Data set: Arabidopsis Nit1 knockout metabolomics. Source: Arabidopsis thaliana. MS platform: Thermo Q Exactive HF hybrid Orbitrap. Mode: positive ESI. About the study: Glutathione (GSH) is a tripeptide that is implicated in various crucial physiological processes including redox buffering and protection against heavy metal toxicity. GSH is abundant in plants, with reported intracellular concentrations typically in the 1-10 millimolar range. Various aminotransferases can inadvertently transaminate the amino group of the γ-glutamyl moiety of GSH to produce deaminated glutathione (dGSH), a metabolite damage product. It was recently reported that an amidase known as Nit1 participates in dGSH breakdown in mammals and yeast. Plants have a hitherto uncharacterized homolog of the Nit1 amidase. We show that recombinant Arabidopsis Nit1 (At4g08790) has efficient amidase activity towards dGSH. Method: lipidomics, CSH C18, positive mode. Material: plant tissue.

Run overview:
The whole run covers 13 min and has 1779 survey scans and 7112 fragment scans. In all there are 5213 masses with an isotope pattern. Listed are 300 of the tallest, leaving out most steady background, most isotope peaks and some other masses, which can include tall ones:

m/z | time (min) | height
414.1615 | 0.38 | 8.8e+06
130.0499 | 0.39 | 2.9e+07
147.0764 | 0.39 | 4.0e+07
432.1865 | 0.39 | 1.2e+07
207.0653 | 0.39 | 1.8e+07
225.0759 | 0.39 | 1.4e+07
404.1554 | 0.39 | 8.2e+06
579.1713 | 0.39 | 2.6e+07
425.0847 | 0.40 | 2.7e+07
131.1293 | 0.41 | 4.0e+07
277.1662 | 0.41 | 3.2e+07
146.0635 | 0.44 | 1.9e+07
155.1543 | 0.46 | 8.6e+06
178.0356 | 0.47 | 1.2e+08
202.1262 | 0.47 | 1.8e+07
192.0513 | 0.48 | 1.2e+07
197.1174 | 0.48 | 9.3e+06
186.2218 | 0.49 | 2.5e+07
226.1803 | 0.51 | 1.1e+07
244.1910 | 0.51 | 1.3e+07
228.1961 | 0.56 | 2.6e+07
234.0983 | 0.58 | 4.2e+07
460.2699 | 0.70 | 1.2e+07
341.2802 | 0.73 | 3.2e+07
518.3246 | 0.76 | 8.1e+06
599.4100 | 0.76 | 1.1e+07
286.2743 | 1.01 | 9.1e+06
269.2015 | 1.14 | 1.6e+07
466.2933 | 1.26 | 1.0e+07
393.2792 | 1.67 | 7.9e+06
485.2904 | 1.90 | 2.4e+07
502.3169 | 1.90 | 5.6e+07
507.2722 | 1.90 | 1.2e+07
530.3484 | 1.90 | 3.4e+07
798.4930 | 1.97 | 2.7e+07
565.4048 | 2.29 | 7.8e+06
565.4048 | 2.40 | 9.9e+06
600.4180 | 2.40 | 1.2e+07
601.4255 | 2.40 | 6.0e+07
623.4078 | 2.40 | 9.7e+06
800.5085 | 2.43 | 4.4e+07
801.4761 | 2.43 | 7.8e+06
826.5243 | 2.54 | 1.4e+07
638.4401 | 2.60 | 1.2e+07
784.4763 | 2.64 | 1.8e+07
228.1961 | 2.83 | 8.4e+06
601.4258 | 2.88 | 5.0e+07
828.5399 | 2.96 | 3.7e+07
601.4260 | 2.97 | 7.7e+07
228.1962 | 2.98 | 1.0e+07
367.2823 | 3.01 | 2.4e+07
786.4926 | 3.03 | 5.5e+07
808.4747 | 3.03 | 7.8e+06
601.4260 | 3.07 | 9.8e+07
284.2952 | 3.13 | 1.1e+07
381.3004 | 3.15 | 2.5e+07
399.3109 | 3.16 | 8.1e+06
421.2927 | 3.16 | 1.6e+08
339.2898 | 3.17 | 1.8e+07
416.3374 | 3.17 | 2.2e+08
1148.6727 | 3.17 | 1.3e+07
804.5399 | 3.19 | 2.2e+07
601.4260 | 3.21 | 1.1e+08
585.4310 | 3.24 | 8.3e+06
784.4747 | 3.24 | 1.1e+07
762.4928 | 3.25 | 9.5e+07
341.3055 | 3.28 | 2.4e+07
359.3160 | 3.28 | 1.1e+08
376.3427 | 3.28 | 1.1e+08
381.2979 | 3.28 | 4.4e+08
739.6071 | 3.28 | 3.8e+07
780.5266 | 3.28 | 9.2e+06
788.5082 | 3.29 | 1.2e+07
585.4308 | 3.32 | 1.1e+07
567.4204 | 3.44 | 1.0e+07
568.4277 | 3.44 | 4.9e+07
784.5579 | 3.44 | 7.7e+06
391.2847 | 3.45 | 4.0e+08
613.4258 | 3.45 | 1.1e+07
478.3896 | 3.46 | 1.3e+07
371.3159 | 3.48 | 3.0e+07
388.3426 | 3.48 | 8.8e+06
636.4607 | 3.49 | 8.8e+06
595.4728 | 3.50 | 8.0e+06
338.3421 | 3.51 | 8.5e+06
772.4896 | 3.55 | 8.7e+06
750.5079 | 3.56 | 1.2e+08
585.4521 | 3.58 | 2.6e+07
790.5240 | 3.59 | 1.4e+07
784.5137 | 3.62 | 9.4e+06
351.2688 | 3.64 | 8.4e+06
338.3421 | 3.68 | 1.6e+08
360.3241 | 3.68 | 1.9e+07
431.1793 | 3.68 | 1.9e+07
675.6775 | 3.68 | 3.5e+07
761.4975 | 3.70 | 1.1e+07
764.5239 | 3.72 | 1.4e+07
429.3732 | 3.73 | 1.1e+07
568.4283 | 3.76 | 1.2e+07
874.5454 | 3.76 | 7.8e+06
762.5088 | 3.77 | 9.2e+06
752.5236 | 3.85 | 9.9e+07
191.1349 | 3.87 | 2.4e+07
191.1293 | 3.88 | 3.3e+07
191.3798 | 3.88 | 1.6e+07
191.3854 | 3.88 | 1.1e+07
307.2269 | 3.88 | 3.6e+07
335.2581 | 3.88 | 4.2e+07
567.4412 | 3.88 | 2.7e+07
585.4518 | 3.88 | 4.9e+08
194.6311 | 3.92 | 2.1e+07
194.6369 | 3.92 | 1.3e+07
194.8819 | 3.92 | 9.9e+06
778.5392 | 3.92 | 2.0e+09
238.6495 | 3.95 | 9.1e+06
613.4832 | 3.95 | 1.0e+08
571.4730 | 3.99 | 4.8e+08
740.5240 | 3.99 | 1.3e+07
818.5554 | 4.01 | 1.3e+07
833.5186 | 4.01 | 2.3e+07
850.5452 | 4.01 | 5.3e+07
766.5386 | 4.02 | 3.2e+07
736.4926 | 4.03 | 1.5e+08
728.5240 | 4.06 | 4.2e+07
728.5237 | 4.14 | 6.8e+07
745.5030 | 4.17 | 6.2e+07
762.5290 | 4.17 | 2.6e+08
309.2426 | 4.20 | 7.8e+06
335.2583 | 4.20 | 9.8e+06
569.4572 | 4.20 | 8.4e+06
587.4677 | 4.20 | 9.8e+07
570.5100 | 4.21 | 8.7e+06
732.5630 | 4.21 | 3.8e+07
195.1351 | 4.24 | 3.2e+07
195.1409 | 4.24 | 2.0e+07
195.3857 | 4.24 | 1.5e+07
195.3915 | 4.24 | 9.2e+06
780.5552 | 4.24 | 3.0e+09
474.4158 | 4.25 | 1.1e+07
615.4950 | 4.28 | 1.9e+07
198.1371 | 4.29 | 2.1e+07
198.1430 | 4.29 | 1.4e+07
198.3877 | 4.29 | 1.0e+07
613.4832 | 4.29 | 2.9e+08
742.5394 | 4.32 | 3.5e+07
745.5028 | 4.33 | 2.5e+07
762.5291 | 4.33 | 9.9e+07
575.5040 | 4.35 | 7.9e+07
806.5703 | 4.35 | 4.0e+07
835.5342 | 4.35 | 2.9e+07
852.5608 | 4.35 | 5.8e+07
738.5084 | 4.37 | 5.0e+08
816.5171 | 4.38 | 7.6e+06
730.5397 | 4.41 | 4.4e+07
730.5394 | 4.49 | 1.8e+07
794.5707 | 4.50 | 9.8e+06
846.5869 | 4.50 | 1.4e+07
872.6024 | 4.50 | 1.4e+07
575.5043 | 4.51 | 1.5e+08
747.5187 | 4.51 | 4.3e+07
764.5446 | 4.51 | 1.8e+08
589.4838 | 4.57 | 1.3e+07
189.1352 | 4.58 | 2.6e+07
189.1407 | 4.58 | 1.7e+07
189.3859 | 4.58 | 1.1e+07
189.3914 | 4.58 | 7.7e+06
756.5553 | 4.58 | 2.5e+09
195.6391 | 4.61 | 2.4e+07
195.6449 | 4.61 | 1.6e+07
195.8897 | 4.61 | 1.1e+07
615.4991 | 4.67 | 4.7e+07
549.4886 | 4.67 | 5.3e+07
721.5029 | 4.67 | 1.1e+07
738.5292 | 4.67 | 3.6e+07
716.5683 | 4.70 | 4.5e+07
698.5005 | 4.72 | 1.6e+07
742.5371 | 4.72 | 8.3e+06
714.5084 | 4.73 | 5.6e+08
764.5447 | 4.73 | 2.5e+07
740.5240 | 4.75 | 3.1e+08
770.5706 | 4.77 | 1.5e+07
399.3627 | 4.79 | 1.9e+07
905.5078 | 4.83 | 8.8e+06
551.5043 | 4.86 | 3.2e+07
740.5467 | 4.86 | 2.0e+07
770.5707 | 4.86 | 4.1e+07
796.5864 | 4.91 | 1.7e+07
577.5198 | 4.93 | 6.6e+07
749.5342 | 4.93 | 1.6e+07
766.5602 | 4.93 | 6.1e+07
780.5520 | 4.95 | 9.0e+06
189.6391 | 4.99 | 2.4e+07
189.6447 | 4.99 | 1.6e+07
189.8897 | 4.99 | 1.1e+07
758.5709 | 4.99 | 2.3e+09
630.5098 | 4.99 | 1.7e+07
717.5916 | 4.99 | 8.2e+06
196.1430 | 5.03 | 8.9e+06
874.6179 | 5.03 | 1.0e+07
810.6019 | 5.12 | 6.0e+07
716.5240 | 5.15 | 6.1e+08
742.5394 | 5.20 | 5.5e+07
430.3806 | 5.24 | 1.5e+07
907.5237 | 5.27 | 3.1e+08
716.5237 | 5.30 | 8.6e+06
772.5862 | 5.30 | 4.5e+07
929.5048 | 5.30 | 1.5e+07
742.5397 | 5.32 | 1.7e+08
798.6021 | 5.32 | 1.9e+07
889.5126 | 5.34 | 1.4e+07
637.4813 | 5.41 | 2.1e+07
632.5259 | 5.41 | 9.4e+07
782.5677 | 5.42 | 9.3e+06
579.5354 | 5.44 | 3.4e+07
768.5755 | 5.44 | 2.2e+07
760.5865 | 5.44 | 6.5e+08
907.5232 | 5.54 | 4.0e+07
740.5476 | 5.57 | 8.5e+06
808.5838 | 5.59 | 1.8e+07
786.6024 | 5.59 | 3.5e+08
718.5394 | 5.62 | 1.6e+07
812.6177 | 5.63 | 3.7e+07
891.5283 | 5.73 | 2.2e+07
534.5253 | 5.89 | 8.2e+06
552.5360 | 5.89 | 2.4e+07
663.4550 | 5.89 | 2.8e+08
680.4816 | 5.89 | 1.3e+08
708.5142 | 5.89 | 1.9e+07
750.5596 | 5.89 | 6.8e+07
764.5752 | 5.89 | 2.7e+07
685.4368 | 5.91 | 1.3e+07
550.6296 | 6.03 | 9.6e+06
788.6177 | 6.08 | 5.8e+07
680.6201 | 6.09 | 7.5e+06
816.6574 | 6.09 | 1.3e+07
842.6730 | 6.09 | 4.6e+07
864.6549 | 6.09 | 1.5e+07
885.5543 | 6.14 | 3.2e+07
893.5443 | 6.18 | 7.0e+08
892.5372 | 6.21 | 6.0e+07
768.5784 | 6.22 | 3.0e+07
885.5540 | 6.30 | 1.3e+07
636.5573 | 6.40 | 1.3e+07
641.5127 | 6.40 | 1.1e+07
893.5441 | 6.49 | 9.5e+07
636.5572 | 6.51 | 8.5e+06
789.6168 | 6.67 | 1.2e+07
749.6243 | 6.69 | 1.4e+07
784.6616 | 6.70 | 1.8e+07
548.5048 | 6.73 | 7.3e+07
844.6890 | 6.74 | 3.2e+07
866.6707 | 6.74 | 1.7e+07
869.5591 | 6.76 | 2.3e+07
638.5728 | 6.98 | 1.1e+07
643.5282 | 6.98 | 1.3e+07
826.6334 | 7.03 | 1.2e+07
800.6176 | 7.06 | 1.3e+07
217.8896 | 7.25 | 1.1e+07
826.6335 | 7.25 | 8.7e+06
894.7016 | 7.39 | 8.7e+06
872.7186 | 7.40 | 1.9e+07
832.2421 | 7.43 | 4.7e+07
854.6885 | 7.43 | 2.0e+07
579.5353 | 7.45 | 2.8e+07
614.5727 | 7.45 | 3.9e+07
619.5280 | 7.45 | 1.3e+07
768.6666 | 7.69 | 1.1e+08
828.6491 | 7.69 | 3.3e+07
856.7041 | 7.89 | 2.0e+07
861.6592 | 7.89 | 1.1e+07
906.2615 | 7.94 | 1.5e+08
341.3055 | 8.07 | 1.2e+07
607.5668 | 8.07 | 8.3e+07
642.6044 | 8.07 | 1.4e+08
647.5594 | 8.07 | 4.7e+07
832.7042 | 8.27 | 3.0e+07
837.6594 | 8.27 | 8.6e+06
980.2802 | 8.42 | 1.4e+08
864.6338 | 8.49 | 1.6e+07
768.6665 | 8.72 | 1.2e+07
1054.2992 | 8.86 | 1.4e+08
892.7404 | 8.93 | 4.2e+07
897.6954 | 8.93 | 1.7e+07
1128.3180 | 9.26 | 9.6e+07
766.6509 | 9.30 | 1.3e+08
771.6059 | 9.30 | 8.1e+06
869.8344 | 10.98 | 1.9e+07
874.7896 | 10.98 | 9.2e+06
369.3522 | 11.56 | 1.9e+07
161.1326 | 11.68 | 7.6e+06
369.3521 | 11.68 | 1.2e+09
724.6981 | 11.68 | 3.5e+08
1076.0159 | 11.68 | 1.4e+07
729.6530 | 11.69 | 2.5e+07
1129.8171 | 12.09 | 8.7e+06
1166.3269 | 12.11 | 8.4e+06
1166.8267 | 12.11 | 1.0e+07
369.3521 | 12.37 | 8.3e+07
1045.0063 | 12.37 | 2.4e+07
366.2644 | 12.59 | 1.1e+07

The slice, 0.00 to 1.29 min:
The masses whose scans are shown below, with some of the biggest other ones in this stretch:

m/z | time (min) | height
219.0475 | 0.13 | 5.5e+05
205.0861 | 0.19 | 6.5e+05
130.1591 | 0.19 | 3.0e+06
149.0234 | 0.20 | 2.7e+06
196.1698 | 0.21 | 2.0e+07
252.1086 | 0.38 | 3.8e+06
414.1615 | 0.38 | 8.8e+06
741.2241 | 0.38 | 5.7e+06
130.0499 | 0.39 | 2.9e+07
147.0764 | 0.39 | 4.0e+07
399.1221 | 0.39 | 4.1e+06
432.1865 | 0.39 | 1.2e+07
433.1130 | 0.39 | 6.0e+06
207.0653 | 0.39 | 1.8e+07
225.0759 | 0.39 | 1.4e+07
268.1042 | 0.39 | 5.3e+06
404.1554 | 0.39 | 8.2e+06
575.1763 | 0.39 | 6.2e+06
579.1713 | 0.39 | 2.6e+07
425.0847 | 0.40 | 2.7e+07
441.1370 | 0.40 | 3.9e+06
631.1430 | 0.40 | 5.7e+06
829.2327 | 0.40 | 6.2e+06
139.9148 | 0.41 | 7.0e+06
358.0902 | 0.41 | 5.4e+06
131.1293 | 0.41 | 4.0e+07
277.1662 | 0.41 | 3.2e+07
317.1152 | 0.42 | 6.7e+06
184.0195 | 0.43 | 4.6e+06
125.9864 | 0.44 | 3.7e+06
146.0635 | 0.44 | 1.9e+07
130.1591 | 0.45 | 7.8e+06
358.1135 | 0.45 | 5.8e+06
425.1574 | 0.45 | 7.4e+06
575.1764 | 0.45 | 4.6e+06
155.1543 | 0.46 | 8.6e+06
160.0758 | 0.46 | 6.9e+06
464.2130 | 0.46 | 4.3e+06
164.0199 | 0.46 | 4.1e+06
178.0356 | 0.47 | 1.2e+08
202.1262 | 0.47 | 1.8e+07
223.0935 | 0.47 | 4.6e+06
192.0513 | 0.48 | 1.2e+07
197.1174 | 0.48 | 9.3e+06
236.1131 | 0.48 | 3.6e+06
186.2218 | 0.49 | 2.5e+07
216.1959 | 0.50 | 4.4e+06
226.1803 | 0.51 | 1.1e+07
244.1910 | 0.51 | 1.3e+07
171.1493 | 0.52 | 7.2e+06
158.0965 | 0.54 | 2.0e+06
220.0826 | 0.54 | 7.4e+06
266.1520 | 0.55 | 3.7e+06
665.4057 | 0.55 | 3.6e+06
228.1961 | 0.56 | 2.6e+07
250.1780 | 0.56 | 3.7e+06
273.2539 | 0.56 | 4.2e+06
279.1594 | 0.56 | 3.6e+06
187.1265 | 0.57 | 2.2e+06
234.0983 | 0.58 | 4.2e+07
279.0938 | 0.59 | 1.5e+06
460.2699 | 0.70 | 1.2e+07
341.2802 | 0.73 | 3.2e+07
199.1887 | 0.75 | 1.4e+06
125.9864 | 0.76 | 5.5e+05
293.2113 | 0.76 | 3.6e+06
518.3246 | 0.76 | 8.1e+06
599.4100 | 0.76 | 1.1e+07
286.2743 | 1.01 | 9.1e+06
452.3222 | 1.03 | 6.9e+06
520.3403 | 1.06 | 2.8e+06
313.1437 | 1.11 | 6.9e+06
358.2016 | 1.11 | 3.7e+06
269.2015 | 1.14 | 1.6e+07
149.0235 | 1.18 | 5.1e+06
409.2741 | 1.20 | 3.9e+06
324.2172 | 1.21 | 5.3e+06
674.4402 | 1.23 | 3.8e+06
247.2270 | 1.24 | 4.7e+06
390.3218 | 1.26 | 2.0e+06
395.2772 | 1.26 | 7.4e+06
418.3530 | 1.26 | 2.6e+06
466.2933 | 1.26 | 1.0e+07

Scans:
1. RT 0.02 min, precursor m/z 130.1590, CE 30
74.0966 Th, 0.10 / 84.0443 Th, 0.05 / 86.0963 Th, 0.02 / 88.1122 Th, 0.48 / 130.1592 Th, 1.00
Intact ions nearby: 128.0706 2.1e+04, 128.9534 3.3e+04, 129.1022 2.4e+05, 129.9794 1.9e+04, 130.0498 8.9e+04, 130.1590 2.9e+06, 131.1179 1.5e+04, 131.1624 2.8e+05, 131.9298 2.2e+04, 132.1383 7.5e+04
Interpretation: Ion formula C8H20N+; adduct and structure open. Likely class: Organonitrogen compounds.
Peaks: 130.1592: C8H20N+ (precursor) | 88.1122: C5H14N+ (C3H6 lost) | 74.0966: C4H12N+ (C4H8 lost)

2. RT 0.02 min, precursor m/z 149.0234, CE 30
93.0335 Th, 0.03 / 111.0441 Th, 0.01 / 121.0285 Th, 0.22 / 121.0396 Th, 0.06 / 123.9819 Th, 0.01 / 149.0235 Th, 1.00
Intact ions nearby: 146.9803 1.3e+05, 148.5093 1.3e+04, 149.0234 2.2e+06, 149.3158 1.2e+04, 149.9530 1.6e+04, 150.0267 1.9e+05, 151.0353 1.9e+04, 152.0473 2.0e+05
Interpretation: Ion formula C8H5O3+; adduct and structure open.
Peaks: 149.0235: C8H5O3+ (precursor) | 121.0285: C7H5O2+ (CO lost) | 93.0335: C6H5O+ (C2O2 lost)

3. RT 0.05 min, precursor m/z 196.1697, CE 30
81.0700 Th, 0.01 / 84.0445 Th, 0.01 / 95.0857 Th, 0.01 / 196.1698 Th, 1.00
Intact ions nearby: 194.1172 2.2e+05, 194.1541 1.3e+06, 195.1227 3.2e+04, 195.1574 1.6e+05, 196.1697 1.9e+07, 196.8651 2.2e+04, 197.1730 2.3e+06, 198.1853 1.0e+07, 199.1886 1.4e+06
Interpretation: Ion formula C12H22NO+; adduct and structure open.
Peaks: 196.1698: C12H22NO+ (precursor) | 95.0857: C7H11+ | 84.0445: C4H6NO+ | 81.0700: C6H9+

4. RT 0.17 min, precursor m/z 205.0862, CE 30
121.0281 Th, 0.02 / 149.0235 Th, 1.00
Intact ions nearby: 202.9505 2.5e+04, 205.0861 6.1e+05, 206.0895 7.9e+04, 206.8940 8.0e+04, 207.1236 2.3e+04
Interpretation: Ion formula C12H13O3+; adduct and structure open.
Peaks: 149.0235: C8H5O3+ (C4H8 lost)

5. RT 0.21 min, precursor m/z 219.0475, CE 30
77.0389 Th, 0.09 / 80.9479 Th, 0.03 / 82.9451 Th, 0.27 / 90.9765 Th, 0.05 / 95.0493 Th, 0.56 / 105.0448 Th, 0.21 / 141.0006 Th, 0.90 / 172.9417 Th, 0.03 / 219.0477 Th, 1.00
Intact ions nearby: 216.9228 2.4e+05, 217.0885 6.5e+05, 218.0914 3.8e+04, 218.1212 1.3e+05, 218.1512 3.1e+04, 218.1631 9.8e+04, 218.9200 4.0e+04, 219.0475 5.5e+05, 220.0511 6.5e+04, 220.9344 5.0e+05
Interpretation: C12H11O2S+; most likely C12H10O2S as [M+H]+. No structure assigned. Likely class: Benzene and substituted derivatives.
Ranked candidates for C12H10O2S [M+H]+: Diphenylsulfone, O=S(=O)(c1ccccc1)c1ccccc1 (0.44) | not listed (0.56)
Peaks: 219.0477: C12H11O2S+ (precursor) | 141.0006: C6H5O2S+ (C6H6 lost) | 95.0493: C6H7O+ | 77.0389: C6H5+

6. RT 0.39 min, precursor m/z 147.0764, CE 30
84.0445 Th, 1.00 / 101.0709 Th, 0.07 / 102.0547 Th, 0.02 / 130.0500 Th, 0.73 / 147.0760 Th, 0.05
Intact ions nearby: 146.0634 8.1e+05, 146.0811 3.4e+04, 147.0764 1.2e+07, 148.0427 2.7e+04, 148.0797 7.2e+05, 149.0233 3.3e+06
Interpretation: [M+H]+ of C5H10N2O3: Glutamine, NC(=O)CCC(N)C(=O)O. Likely class: Carboxylic acids and derivatives.
Ranked candidates for C5H10N2O3 [M+H]+: Glutamine, NC(=O)CCC(N)C(=O)O (0.91) | not listed (0.09)
Peaks: 147.0760: C5H11N2O3+ (precursor) | 130.0500: C5H8NO3+ (NH3 lost) | 101.0709: C4H9N2O+ (CH2O2 lost) | 84.0445: C4H6NO+ (CH5NO2 lost)

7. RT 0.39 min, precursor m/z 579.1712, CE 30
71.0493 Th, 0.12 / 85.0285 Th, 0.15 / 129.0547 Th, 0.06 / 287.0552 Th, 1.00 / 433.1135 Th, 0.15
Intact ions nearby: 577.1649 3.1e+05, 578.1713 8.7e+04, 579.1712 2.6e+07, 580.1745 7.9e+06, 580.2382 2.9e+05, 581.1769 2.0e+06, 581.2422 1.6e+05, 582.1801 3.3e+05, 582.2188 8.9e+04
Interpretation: [M+H]+ of Kaempferitrin (C27H30O14); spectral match. CC1OC(Oc2cc(O)c3c(=O)c(OC4OC(C)C(O)C(O)C4O)c(-c4ccc(O)cc4)oc3c2)C(O)C(O)C1O Stereochemistry is not determined. (Phenylpropanoids and polyketides > Flavonoids).
Peaks: 433.1135: C21H21O10+ | 287.0552: C15H11O6+ | 129.0547: C6H9O3+ | 85.0285: C4H5O2+ | 71.0493: C4H7O+

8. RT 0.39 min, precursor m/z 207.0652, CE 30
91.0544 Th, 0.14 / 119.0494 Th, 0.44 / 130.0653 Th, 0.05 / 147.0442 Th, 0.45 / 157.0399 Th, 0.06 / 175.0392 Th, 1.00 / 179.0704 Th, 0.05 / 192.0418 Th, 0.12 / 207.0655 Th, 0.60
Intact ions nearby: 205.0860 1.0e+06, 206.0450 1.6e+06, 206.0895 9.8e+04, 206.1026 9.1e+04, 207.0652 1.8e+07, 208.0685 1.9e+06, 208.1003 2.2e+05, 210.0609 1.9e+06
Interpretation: Ion formula C11H11O4+; adduct and structure open. Likely class: Cinnamic acids and derivatives.
Peaks: 207.0655: C11H11O4+ (precursor) | 192.0418: C10H8O4+• | 179.0704: C10H11O3+ (CO lost) | 175.0392: C10H7O3+ (CH4O lost) | 147.0442: C9H7O2+ (C2H4O2 lost) | 119.0494: C8H7O+ (C3H4O3 lost) | 91.0544: C7H7+

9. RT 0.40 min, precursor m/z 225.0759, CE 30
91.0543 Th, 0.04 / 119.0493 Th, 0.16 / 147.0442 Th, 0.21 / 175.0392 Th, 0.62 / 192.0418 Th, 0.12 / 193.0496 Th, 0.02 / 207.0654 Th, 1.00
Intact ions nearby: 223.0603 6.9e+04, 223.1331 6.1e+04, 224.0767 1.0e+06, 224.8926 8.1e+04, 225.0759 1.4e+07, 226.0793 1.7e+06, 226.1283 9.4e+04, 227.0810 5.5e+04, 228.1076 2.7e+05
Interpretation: Level 2: Sinapic acid | C11H12O5 | [M+H]+ | c1c(C=CC(=O)O)cc(OC)c(O)c1OC. (Phenylpropanoids and polyketides > Cinnamic acids and derivatives).
Peaks: 207.0654: C11H11O4+ (H2O lost) | 192.0418: C10H8O4+• | 175.0392: C10H7O3+ | 147.0442: C9H7O2+ coumaroyl acylium | 119.0493: C8H7O+ | 91.0543: C7H7+ benzyl/tropylium

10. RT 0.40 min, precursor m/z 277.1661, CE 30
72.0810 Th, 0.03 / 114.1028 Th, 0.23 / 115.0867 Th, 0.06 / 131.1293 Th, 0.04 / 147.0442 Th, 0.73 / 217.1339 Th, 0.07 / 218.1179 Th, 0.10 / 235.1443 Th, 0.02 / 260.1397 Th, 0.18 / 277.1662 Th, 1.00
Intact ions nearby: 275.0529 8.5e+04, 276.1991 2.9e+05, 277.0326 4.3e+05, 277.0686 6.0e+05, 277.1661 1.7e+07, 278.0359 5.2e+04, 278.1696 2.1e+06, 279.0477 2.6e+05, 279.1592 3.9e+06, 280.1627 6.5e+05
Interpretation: Formula C14H20N4O2, ion [M+H]+. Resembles Coumaroyl agmatine (NC(N)=NCCCCNC(=O)C=Cc1ccc(O)cc1) but not peak for peak; possibly an isomer. (Phenylpropanoids and polyketides / Cinnamic acids and derivatives).
Peaks: 277.1662: C14H21N4O2+ (precursor) | 260.1397: C14H18N3O2+ (NH3 lost) | 235.1443: C13H19N2O2+ (CH2N2 lost) | 218.1179: C13H16NO2+ (CH5N3 lost) | 217.1339: C13H17N2O+ (CH4N2O lost) | 147.0442: C9H7O2+ | 131.1293: C5H15N4+ | 115.0867: C5H11N2O+ | 114.1028: C5H12N3+ | 72.0810: C4H10N+

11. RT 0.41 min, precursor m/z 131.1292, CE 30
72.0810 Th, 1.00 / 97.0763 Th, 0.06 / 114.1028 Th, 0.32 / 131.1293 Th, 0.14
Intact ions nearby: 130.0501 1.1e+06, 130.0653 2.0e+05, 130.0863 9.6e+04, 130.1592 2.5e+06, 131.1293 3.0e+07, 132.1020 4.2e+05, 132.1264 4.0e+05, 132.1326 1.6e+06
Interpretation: [M+H]+ of C5H14N4: Agmatine, N=C(N)NCCCCN. Likely class: Organonitrogen compounds.
Ranked candidates for C5H14N4 [M+H]+: Agmatine, N=C(N)NCCCCN (0.93) | not listed (0.07)
Peaks: 131.1293: C5H15N4+ (precursor) | 114.1028: C5H12N3+ (NH3 lost) | 72.0810: C4H10N+ (*CCCCN)

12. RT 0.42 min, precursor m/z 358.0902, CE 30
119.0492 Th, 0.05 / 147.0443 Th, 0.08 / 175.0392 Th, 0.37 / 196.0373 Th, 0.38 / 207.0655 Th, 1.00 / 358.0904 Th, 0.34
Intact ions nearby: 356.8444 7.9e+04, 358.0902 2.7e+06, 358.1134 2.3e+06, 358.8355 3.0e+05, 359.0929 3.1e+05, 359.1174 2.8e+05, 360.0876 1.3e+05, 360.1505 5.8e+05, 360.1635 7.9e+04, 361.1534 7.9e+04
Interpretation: Ion formula C16H17NNaO7+; adduct and structure open. This ion alone may not settle the call.
Peaks: 358.0904: C16H17NNaO7+ (precursor) | 207.0655: C11H11O4+ | 196.0373: C10H7NNaO2+ | 175.0392: C10H7O3+ | 147.0443: C9H7O2+ | 119.0492: C8H7O+

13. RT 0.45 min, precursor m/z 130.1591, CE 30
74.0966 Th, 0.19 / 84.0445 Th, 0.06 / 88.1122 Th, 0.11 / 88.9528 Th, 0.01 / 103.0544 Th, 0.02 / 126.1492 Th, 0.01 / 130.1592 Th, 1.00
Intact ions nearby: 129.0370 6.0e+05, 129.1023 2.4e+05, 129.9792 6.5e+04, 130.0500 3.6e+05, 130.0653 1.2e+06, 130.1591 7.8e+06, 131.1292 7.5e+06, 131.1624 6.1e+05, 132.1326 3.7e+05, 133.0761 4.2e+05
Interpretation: Ion formula C8H20N+; adduct and structure open. Likely class: Organonitrogen compounds. May be an in-source fragment.
Peaks: 130.1592: C8H20N+ (precursor) | 88.1122: C5H14N+ (C3H6 lost) | 74.0966: C4H12N+ (C4H8 lost)

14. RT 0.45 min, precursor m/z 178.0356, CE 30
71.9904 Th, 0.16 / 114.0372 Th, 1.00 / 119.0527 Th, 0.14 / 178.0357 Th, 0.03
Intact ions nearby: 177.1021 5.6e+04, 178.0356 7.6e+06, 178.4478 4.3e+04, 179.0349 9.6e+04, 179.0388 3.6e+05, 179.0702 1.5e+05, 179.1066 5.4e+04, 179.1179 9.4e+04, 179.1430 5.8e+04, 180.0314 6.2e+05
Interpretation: Ion formula C6H12NOS2+; adduct and structure open.
Peaks: 178.0357: C6H12NOS2+ (precursor) | 119.0527: C5H11OS+ (CHNS lost) | 114.0372: C5H8NS+ (CH4OS lost) | 71.9904: C2H2NS+

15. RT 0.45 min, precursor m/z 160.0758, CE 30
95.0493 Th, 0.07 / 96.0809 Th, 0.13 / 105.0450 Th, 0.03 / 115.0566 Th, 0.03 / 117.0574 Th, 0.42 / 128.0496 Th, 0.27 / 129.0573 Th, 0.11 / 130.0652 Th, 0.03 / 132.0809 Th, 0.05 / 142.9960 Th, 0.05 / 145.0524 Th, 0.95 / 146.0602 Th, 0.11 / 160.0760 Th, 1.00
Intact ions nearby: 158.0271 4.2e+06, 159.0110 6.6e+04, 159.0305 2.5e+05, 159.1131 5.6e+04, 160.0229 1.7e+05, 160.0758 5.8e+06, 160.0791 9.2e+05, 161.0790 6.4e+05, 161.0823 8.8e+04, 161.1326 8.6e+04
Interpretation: Ion formula C10H10NO+; adduct and structure open.
Peaks: 146.0602: C9H8NO+ (CH2 lost) | 145.0524: C9H7NO+• | 132.0809: C9H10N+ (CO lost) | 129.0573: C9H7N+• | 128.0496: C9H6N+ (CH4O lost) | 117.0574: C8H7N+• | 95.0493: C6H7O+ (C4H3N lost)

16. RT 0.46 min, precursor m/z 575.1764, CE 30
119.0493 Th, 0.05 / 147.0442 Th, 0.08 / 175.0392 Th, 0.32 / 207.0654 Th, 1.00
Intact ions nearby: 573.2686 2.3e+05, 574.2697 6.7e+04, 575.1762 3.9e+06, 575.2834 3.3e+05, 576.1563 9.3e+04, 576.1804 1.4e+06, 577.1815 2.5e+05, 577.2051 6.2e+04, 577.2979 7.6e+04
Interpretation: Ion formula C28H31O13+; adduct and structure open.
Peaks: 207.0654: C11H11O4+ | 175.0392: C10H7O3+ | 147.0442: C9H7O2+ | 119.0493: C8H7O+

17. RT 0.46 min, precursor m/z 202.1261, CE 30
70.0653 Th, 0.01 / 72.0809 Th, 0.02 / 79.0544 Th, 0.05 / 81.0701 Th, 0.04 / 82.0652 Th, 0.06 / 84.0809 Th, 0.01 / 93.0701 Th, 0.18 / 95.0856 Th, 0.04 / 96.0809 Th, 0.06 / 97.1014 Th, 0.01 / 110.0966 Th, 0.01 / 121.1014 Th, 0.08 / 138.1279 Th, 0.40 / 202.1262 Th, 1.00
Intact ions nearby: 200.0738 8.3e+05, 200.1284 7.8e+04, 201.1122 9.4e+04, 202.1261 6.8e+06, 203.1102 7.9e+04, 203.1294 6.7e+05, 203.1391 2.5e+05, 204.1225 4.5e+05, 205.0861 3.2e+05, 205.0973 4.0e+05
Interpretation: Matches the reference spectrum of 9-methanesulfinylnonanenitrile. Formula C10H19NOS, ion [M+H]+, structure CS(=O)CCCCCCCCC#N.
Peaks: 202.1262: C10H20NOS+ (precursor) | 138.1279: C9H16N+ (*CCCCCCCCC#N) | 121.1014: C9H13+ | 96.0809: C6H10N+ (*CCCCCC#N) | 95.0856: C7H11+ | 93.0701: C7H9+ | 82.0652: C5H8N+ (*CCCCC#N) | 81.0701: C6H9+ | 79.0544: C6H7+

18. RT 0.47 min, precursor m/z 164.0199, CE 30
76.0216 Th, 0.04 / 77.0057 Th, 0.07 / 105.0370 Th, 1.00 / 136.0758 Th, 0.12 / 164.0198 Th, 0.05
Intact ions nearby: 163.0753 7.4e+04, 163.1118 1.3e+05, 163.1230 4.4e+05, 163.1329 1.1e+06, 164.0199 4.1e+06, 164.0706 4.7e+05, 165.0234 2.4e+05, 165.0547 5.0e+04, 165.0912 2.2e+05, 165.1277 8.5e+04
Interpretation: Ion formula C5H10NOS2+; adduct and structure open. Likely class: Sulfoxides.
Peaks: 164.0198: C5H10NOS2+ (precursor) | 105.0370: C4H9OS+ (CHNS lost) | 77.0057: C2H5OS+ (C3H5NS lost)

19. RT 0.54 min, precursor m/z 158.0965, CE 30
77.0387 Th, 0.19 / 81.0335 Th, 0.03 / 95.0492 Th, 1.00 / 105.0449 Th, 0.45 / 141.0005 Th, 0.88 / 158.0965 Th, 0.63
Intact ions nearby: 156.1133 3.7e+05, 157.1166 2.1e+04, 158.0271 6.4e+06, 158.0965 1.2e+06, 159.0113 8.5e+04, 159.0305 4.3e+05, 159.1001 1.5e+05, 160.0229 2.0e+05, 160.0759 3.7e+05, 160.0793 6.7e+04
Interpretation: Small ions: 77.0387 C6H5+. No confident formula. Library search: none. The spectrum may be mixed.

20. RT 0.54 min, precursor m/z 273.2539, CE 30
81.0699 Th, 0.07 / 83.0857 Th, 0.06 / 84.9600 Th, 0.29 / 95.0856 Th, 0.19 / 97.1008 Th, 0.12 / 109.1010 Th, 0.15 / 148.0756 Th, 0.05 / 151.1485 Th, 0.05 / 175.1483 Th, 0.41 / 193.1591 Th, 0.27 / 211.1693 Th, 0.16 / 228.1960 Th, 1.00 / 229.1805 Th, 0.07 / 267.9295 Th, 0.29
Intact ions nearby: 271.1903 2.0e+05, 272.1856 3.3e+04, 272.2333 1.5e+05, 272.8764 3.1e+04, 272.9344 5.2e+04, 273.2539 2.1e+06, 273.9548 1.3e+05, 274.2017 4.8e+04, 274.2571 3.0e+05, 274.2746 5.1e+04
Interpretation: Ion formula probably C15H33N2O2+. This ion alone may not settle the call.
Peaks: 228.1960: C13H26NO2+ (C2H7N lost) | 109.1010: C8H13+ | 97.1008: C7H13+ | 95.0856: C7H11+ | 83.0857: C6H11+ | 81.0699: C6H9+

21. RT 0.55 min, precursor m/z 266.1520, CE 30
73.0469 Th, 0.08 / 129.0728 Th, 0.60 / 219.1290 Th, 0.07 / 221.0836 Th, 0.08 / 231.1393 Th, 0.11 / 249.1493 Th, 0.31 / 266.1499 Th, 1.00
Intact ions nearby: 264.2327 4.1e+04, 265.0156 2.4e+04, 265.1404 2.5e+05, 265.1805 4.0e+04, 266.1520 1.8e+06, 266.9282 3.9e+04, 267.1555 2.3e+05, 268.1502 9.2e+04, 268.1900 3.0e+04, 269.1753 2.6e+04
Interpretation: Likely siloxane background ion. This scan alone may not settle the call.

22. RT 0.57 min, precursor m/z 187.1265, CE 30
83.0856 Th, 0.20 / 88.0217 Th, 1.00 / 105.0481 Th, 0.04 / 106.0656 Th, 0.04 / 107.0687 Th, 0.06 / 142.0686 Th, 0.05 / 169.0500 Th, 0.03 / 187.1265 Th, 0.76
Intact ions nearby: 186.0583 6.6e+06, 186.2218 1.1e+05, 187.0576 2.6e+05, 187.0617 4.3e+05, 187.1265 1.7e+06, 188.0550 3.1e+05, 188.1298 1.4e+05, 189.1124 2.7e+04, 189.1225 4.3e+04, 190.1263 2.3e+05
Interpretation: [M+H]+ of C9H18N2S, probably 3-cyclohexyl-1,1-dimethylthiourea, CN(C)C(=S)NC1CCCCC1.
Ranked candidates for C9H18N2S [M+H]+: 3-cyclohexyl-1,1-dimethylthiourea, CN(C)C(=S)NC1CCCCC1 (0.75) | not listed (0.25)
Peaks: 187.1265: C9H19N2S+ (precursor) | 142.0686: C7H12NS+ (C2H7N lost) | 105.0481: C3H9N2S+ (C6H10 lost) | 88.0217: C3H6NS+ (C6H13N lost) | 83.0856: C6H11+ (*C1CCCCC1)

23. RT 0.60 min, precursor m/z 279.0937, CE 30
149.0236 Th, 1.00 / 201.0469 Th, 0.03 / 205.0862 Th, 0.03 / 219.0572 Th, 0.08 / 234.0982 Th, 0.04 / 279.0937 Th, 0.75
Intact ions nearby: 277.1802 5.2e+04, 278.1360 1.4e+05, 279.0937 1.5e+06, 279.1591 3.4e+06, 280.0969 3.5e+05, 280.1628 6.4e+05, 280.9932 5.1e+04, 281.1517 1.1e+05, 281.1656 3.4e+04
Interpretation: Ion formula C18H16OP+; adduct and structure open. Much of the strong signal is not assigned to this ion. The spectrum may be mixed.

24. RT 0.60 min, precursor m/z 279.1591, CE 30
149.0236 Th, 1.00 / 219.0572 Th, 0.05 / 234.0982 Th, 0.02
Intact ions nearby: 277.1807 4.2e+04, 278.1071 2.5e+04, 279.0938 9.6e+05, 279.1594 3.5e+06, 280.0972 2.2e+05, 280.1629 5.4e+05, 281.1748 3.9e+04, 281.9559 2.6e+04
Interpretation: [M+H]+ of C16H22O4; a weak lead is Dibutyl phthalate, CCCCOC(=O)c1ccccc1C(=O)OCCCC or something close to it. Likely class: Benzene and substituted derivatives.
Ranked candidates for C16H22O4 [M+H]+: Dibutyl phthalate, CCCCOC(=O)c1ccccc1C(=O)OCCCC (0.41) | Diisobutyl phthalate, CC(C)COC(=O)c1ccccc1C(=O)OCC(C)C (0.06) | Octyl hydrogen phthalate, CCCCCCCCOC(=O)c1ccccc1C(=O)O (0.05) | not listed (0.48)
Peaks: 149.0236: C8H5O3+

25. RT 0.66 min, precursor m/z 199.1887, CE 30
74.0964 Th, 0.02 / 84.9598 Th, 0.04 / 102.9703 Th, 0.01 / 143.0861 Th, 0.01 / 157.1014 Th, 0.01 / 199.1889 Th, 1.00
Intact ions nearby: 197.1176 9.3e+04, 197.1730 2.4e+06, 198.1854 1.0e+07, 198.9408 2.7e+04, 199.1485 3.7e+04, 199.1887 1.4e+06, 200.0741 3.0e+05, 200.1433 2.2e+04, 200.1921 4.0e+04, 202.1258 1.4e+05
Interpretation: Ion formula probably C12H24NO+. What was isolated is the M+1 isotope of that ion.

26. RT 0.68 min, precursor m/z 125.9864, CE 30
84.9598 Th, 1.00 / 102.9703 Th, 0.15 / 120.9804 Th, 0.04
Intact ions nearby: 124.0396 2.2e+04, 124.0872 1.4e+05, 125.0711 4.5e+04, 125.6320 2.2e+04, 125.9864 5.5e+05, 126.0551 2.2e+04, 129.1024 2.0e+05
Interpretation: Probably not a sample metabolite as such: calcium adduct ion, CaC3H4NO2+.

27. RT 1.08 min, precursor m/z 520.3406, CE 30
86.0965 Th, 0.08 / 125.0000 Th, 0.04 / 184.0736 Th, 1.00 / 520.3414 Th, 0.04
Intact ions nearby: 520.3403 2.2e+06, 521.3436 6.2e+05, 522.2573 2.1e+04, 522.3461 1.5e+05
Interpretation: C26H51NO7P+; most likely C26H50NO7P as [M+H]+. No structure assigned. Likely class: Glycerophospholipids.
Peaks: 520.3414: C26H51NO7P+ (precursor) | 184.0736: C5H15NO4P+ | 86.0965: C5H12N+

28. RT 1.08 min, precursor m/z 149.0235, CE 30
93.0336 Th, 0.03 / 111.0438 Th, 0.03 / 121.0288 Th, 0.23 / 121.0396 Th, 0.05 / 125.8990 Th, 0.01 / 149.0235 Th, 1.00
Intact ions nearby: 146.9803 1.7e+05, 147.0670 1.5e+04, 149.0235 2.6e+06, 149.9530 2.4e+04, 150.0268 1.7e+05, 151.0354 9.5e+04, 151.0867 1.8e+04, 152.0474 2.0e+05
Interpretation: Ion formula C8H5O3+; adduct and structure open.
Peaks: 149.0235: C8H5O3+ (precursor) | 121.0288: C7H5O2+ (CO lost) | 93.0336: C6H5O+ (C2O2 lost)

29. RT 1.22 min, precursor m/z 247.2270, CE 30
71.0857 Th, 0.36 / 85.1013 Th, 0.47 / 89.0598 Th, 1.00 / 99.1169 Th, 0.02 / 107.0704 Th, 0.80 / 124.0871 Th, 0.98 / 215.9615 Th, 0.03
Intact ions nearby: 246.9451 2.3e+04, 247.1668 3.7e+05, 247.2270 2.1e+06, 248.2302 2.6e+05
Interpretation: [M+H]+ of C14H30O3; a weak lead is 2-(2-decoxyethoxy)ethanol, CCCCCCCCCCOCCOCCO or something close to it. Likely class: Organooxygen compounds.
Peaks: 107.0704: C4H11O3+ | 85.1013: C6H13+ | 71.0857: C5H11+

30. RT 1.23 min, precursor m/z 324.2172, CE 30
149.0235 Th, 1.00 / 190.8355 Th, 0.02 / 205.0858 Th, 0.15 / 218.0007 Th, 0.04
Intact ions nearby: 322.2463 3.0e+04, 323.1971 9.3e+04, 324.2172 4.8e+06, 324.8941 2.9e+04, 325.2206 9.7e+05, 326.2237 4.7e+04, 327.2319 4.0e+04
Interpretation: [M+NH4]+ of C18H26O4; a weak lead is Dipentyl phthalate, CCCCCOC(=O)c1ccccc1C(=O)OCCCCC or something close to it.
Ranked candidates for C18H26O4 [M+NH4]+: Dipentyl phthalate, CCCCCOC(=O)c1ccccc1C(=O)OCCCCC (0.10) | not listed (0.90)
Peaks: 149.0235: C8H5O3+

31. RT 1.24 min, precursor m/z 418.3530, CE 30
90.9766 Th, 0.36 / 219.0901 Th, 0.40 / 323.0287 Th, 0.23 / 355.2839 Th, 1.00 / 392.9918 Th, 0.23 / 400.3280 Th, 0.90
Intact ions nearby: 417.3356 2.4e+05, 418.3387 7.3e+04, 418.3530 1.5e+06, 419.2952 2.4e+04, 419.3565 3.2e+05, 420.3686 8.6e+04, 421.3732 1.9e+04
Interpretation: Ion formula probably C23H48NO5+. This scan alone may not settle the call.

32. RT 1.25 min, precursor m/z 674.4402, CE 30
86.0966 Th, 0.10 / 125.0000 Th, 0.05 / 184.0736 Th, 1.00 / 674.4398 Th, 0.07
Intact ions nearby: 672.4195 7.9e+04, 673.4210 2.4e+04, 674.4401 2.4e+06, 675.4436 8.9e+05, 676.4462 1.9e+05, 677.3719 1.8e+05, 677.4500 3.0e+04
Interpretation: Ion formula probably C35H65NO9P+.
Peaks: 674.4398: C35H65NO9P+ (precursor) | 184.0736: C5H15NO4P+ | 125.0000: C2H6O4P+ | 86.0966: C5H12N+

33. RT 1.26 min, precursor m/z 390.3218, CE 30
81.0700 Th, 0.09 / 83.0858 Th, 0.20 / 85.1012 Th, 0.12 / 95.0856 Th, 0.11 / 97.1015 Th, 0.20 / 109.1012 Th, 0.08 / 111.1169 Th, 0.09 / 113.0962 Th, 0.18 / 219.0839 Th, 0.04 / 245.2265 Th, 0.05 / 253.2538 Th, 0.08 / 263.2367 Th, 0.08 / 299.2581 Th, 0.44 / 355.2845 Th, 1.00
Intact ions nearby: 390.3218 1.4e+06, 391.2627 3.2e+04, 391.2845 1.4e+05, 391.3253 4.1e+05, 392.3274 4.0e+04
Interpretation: Probably MG 18:1;O, C21H40O5, as [M+NH4]+.
Peaks: 355.2845: C21H39O4+ (H2O + NH3 lost) | 299.2581: C18H35O3+ (C3H9NO2 lost) | 263.2367: C18H31O+ | 253.2538: C17H33O+ | 245.2265: C18H29+ | 113.0962: C7H13O+ | 111.1169: C8H15+ | 109.1012: C8H13+ | 97.1015: C7H13+ | 95.0856: C7H11+ | 85.1012: C6H13+ | 83.0858: C6H11+ | 81.0700: C6H9+

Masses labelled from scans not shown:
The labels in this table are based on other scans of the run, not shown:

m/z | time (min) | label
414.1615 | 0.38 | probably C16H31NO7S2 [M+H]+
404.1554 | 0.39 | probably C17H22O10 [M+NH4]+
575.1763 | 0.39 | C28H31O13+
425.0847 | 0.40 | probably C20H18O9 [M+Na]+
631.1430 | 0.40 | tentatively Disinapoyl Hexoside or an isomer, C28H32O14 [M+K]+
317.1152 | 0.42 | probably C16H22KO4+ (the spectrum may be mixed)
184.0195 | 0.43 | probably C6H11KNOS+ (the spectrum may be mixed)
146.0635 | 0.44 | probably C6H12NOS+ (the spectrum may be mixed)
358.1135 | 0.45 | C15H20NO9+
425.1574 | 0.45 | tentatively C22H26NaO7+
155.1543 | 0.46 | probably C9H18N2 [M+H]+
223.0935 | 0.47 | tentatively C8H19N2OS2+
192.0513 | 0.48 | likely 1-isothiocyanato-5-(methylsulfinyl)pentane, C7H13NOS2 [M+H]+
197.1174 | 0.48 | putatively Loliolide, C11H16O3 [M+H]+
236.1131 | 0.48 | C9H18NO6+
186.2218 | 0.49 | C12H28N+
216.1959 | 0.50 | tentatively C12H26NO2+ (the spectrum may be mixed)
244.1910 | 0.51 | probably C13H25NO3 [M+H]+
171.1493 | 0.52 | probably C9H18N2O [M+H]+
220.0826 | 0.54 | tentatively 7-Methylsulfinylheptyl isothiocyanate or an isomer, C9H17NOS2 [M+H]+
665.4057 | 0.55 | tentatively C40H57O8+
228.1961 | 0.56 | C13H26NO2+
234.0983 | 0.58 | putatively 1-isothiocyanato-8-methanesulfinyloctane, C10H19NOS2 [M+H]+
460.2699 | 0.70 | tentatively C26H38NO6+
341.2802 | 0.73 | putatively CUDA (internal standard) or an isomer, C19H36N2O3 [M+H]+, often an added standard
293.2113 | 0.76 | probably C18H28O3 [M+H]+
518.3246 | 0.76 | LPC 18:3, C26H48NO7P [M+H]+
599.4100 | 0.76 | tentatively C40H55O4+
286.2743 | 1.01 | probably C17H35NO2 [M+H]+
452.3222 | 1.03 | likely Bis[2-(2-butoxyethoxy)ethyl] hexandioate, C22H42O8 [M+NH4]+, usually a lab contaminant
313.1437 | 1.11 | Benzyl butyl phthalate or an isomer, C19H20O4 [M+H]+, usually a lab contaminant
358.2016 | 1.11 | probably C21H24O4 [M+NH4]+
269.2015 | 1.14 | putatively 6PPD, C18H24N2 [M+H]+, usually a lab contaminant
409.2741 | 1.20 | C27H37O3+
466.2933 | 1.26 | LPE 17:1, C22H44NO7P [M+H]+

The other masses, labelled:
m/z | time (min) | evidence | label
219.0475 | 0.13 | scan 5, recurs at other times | probably C12H10O2S [M+H]+ (perhaps background, or a peak's tail)
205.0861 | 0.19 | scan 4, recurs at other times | C12H13O3+ (perhaps background, or a peak's tail)
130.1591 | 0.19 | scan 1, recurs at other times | C8H20N+ (perhaps background, or a peak's tail)
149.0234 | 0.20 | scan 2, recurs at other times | C8H5O3+ (perhaps background, or a peak's tail)
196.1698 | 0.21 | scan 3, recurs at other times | C12H22NO+ (perhaps background, or a peak's tail)
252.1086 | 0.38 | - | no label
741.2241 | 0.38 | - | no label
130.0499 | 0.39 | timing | probably [M+H-NH3]+ of the molecule that gives 147.0764 (Glutamine)
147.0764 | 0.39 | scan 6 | Glutamine, C5H10N2O3 [M+H]+
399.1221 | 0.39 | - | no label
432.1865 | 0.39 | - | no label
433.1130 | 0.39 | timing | probably an in-source fragment of the molecule that gives 579.1713 (putatively Kaempferitrin or an isomer)
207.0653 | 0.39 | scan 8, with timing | probably [M+H-H2O]+ of the molecule that gives 225.0759 (putatively Sinapic acid)
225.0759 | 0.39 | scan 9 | putatively Sinapic acid, C11H12O5 [M+H]+
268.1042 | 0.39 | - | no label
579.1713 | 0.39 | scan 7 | putatively Kaempferitrin or an isomer, C27H30O14 [M+H]+
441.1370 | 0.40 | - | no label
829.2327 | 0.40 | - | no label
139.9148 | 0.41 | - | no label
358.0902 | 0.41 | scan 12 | probably C16H17NNaO7+
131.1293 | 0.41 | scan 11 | Agmatine, C5H14N4 [M+H]+
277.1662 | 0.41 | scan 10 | tentatively Coumaroyl agmatine or an isomer, C14H20N4O2 [M+H]+
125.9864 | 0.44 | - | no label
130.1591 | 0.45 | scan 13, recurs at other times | C8H20N+ (perhaps background, or a peak's tail)
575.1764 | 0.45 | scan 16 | C28H31O13+
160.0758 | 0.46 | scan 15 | C10H10NO+
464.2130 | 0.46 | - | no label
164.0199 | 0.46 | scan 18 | C5H10NOS2+
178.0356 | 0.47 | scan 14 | C6H12NOS2+
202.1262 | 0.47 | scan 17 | putatively 9-methanesulfinylnonanenitrile, C10H19NOS [M+H]+
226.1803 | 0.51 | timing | probably [M+H-H2O]+ of the molecule that gives 244.1910 (C13H25NO3)
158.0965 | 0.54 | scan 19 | no label
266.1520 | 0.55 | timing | probably [M+K]+ of the molecule that gives 228.1961 (C13H25NO2)
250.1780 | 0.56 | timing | probably [M+Na]+ of the molecule that gives 228.1961 (C13H25NO2)
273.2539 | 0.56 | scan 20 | tentatively C15H33N2O2+
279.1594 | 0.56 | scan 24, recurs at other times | tentatively Dibutyl phthalate or an isomer, C16H22O4 [M+H]+, usually a lab contaminant (perhaps background, or a peak's tail)
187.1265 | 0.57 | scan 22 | likely 3-cyclohexyl-1,1-dimethylthiourea, C9H18N2S [M+H]+
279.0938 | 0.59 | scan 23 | probably C18H16OP+ (the spectrum may be mixed)
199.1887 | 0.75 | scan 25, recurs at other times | perhaps an isotope peak of C12H24NO+ (perhaps background, or a peak's tail)
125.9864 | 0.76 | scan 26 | probably a calcium adduct ion
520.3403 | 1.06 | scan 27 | probably C26H50NO7P [M+H]+
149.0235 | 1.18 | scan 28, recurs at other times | C8H5O3+ (perhaps background, or a peak's tail)
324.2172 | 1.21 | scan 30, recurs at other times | tentatively Dipentyl phthalate or an isomer, C18H26O4 [M+NH4]+, usually a lab contaminant (perhaps background, or a peak's tail)
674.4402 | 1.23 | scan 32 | tentatively C35H65NO9P+
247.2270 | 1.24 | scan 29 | tentatively 2-(2-decoxyethoxy)ethanol or an isomer, C14H30O3 [M+H]+, usually a lab contaminant
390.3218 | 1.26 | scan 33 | likely MG 18:1;O, C21H40O5 [M+NH4]+
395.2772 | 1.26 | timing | probably [M+Na]+ of the molecule that gives 390.3218 (likely MG 18:1;O)
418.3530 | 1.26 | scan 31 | tentatively C23H48NO5+

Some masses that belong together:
- At 0.39 min, 2 masses probably come from one molecule, Glutamine (C5H10N2O3): 147.0764 [M+H]+ and 130.0499 [M+H-NH3]+.
- At 0.39 min, 2 masses probably come from one molecule, putatively Kaempferitrin or an isomer (C27H30O14): 579.1713 [M+H]+ and 433.1130 fragment.
- At 0.39 min, 2 masses probably come from one molecule, putatively Sinapic acid (C11H12O5): 225.0759 [M+H]+ and 207.0653 [M+H-H2O]+.
- At 0.51 min, 2 masses probably come from one molecule, C13H25NO3: 244.1910 [M+H]+ and 226.1803 [M+H-H2O]+.
- At 0.56 min, 3 masses probably come from one molecule, C13H25NO2: 228.1961 [M+H]+, 250.1780 [M+Na]+ and 266.1520 [M+K]+.
- At 1.26 min, 2 masses probably come from one molecule, likely MG 18:1;O (C21H40O5): 390.3218 [M+NH4]+ and 395.2772 [M+Na]+.